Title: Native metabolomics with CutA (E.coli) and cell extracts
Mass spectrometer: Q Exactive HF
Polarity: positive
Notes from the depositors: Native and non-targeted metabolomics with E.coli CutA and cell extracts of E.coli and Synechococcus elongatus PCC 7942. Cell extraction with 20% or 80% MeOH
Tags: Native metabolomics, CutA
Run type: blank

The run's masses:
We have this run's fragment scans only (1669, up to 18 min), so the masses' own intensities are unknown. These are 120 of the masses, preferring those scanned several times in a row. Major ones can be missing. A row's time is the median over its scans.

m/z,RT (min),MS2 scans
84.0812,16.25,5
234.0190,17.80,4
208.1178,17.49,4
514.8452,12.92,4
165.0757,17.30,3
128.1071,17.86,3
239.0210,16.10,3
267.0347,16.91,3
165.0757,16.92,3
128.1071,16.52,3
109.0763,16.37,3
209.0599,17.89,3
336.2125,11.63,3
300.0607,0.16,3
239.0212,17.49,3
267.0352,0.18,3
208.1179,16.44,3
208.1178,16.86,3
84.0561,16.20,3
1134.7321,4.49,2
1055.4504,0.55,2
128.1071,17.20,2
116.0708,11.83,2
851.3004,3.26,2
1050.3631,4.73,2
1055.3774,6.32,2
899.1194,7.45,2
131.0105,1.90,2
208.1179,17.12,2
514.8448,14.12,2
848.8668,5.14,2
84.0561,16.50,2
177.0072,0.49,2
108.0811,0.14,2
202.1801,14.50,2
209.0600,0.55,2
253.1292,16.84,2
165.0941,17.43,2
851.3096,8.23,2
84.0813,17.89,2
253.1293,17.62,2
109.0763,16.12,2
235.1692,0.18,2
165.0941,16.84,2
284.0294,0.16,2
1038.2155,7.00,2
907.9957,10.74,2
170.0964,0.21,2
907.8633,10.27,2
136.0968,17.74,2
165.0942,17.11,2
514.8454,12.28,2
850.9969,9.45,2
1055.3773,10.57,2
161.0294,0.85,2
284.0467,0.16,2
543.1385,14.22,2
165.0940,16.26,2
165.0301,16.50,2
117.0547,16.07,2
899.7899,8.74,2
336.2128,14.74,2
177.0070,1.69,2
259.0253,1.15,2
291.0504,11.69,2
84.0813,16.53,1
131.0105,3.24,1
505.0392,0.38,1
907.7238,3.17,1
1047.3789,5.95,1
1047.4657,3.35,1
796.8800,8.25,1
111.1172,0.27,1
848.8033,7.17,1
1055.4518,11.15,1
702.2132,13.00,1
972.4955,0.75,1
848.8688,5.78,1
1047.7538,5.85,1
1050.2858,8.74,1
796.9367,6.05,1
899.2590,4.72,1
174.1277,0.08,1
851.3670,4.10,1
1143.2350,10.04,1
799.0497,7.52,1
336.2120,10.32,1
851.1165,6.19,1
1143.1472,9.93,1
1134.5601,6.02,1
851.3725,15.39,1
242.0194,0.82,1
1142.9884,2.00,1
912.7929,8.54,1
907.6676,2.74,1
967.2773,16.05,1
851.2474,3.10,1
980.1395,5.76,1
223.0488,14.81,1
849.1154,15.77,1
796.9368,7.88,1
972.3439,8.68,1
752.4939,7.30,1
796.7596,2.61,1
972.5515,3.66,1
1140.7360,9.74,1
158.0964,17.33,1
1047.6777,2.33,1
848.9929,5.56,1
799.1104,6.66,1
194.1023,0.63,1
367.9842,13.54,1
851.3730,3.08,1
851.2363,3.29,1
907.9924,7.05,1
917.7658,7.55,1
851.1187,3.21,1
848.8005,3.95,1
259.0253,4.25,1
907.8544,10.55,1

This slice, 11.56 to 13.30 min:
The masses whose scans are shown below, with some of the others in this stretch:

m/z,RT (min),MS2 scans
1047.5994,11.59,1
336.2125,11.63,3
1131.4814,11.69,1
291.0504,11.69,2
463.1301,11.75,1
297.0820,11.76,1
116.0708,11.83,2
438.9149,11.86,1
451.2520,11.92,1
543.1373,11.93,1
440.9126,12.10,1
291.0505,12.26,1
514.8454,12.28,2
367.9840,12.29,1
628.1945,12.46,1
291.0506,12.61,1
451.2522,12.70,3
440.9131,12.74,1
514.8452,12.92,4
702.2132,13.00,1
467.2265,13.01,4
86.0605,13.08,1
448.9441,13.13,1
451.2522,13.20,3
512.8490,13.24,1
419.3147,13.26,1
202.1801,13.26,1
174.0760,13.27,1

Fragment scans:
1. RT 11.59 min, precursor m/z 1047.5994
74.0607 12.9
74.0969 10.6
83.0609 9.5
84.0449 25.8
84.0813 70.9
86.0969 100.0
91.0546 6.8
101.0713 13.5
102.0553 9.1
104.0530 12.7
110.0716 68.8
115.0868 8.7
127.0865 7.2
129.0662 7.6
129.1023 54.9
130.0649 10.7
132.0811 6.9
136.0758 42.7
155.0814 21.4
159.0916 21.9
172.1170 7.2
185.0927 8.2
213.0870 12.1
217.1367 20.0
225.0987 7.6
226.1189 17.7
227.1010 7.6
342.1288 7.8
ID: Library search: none. Formula: undetermined. Fragments with one fitting formula: 110.0716 C5H8N3+, 101.0713 C4H9N2O+, 86.0969 C5H12N+, 84.0813 C5H10N+, 84.0449 C4H6NO+.

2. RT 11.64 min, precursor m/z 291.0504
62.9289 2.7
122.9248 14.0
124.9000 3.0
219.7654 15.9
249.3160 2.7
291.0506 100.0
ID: Reads as inorganic or metal-containing ion. Estimated probability 0.65.

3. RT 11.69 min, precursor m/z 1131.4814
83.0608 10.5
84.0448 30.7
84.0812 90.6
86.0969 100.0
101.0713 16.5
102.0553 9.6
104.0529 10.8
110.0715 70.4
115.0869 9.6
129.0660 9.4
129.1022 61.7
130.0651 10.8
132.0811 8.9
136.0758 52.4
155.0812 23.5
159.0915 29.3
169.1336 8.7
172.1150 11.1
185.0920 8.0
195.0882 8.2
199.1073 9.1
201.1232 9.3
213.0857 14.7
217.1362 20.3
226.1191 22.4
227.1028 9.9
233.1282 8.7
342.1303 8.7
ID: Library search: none. Formula: undetermined. Fragments with one fitting formula: 110.0715 C5H8N3+, 101.0713 C4H9N2O+, 86.0969 C5H12N+, 84.0812 C5H10N+, 84.0448 C4H6NO+.

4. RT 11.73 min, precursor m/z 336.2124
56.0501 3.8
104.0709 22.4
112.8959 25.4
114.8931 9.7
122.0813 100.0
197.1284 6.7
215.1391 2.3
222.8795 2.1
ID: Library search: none. Tentative formulas, best first: C14H30N3O6+ 0.34. Fragments with one fitting formula: 122.0813 C4H12NO3+, 104.0709 C4H10NO2+.

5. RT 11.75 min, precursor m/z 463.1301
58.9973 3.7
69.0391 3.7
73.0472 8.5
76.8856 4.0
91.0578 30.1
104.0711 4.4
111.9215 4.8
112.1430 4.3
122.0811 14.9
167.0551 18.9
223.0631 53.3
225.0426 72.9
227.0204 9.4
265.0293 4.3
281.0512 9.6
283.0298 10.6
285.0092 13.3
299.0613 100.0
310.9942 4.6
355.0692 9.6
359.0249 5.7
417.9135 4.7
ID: Reads as siloxane background ion. Estimated probability 0.90.

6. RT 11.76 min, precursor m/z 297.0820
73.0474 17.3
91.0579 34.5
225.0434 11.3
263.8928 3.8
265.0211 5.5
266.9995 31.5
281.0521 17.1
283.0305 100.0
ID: Probably not a sample metabolite as such: iron adduct ion, FeC10H25O4S+. Estimated probability 0.68.

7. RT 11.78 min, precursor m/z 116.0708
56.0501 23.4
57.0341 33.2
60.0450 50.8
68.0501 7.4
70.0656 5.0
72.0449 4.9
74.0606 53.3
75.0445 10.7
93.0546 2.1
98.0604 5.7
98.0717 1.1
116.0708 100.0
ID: The ion is C5H10NO2+. Estimated probability 1.00.

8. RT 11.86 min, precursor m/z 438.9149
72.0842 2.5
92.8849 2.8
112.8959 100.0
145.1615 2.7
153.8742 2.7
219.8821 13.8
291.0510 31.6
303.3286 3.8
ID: Reads as inorganic or metal-containing ion. Estimated probability 0.65.

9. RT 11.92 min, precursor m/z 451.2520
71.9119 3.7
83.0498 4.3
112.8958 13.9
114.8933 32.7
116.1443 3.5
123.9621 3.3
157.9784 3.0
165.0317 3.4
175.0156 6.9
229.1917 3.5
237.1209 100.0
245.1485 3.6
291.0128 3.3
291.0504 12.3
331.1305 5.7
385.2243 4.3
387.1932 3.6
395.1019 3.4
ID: Assigned ions: 237.1209 C10H18N2NaO3+, 83.0498 C5H7O+. Tentative composition C20H36N4NaO6+. Estimated probability 0.82.

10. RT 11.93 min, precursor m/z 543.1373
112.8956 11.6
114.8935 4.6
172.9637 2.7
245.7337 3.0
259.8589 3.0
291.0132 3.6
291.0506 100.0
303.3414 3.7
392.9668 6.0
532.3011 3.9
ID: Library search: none. Tentative formulas, best first: C24H28KN2O10+ 0.17.

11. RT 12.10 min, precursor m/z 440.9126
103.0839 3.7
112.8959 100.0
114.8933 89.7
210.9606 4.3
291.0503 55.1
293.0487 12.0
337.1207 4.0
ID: Reads as inorganic or metal-containing ion. Estimated probability 0.80.

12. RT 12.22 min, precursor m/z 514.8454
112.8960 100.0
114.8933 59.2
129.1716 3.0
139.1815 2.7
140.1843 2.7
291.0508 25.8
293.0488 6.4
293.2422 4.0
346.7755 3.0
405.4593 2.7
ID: Reads as inorganic or metal-containing ion. Estimated probability 0.80.

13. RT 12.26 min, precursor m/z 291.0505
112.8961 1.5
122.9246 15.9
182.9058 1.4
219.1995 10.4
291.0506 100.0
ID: Reads as inorganic or metal-containing ion. Estimated probability 0.65.

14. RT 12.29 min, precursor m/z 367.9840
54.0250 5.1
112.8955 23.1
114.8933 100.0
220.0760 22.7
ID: Reads as inorganic or metal-containing ion. Estimated probability 0.65.

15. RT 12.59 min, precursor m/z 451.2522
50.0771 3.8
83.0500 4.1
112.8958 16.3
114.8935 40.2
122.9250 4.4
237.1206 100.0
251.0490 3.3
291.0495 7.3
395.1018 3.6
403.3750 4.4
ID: Tentative composition C20H36N4NaO6+. Estimated probability 0.82.

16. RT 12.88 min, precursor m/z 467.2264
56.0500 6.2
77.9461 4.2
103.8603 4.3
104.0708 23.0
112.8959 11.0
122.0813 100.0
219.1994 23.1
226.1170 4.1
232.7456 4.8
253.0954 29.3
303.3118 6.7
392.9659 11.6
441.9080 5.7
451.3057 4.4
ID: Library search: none. Formula: undetermined. Fragments with one fitting formula: 122.0813 C4H12NO3+, 104.0708 C4H10NO2+, 56.0500 C3H6N+.

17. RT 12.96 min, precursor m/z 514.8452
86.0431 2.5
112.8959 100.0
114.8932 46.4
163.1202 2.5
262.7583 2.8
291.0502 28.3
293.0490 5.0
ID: Reads as inorganic or metal-containing ion. Estimated probability 0.80.

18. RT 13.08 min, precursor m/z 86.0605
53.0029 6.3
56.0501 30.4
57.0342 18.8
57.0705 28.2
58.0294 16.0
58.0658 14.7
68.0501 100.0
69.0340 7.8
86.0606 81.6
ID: Likely formula C4H7NO ([M+H]+, ion C4H8NO+). Estimated probability 0.89.

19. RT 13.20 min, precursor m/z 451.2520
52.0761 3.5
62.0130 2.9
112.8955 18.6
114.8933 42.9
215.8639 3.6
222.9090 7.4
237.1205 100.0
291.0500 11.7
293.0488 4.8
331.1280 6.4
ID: Tentative composition C20H36N4NaO6+. Estimated probability 0.82.

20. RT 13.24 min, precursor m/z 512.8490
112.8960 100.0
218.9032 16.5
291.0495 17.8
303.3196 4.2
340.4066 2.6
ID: Reads as inorganic or metal-containing ion. Estimated probability 0.65.

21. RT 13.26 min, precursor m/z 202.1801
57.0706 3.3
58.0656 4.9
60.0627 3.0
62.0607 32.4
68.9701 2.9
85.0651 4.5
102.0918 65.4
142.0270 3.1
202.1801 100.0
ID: Fragment formulas: 102.0918 C5H12NO+, 85.0651 C5H9O+, 62.0607 C2H8NO+, 58.0656 C3H8N+. [M+H]+ of C11H23NO2; a weak lead is 4-Hydroxy-1-(2-hydroxyethyl)-2,2,6,6-tetramethylpiperidine, CC1(C)CC(O)CC(C)(C)N1CCO or something close to it. Estimated probability 0.52. Class: Piperidines.
Chance of each structure for C11H23NO2 [M+H]+: 4-Hydroxy-1-(2-hydroxyethyl)-2,2,6,6-tetramethylpiperidine, CC1(C)CC(O)CC(C)(C)N1CCO 39% | 1-(2-hydroxyethyl)-2,2,5,6-tetramethylpiperidin-4-ol, CC1C(O)CC(C)(C)N(CCO)C1C 4% | 1-(2-hydroxyethyl)-2,2,5,5-tetramethylpiperidin-4-ol, CC1(C)CN(CCO)C(C)(C)CC1O 4% | other 53%

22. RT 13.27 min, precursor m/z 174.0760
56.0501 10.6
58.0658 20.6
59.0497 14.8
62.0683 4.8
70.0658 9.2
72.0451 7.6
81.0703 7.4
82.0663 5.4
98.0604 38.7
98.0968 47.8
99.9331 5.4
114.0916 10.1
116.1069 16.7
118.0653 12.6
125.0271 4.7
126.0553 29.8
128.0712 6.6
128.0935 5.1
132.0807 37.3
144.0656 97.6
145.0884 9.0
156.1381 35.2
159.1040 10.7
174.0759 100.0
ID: Fragment formulas: 144.0656 C6H10NO3+, 98.0604 C5H8NO+. The ion is C7H12NO4+. Estimated probability 0.98.

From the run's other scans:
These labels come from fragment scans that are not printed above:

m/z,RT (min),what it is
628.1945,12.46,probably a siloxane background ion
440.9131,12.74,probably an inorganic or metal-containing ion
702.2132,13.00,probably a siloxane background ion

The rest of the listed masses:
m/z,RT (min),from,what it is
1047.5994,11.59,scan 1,no label
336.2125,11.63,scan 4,no label
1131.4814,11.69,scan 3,no label
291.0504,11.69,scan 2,probably an inorganic or metal-containing ion
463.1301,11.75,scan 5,probably a siloxane background ion
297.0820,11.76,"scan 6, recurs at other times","probably an iron adduct ion (perhaps background, or a peak's tail)"
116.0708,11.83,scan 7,C5H10NO2+
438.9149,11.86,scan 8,probably an inorganic or metal-containing ion
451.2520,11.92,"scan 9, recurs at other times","tentatively C20H36N4NaO6+ (perhaps background, or a peak's tail)"
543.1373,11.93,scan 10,no label
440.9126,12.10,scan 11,probably an inorganic or metal-containing ion
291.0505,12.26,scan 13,probably an inorganic or metal-containing ion
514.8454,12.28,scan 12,probably an inorganic or metal-containing ion
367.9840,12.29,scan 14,probably an inorganic or metal-containing ion
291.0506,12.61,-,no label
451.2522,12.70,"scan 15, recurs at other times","tentatively C20H36N4NaO6+ (perhaps background, or a peak's tail)"
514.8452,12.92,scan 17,probably an inorganic or metal-containing ion
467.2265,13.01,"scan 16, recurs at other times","no label (perhaps background, or a peak's tail)"
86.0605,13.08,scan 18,probably C4H7NO [M+H]+
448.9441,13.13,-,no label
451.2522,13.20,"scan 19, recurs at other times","tentatively C20H36N4NaO6+ (perhaps background, or a peak's tail)"
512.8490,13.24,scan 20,probably an inorganic or metal-containing ion
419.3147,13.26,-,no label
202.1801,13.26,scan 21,"tentatively 4-Hydroxy-1-(2-hydroxyethyl)-2,2,6,6-tetramethylpiperidine or an isomer, C11H23NO2 [M+H]+, usually a lab contaminant"
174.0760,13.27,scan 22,C7H12NO4+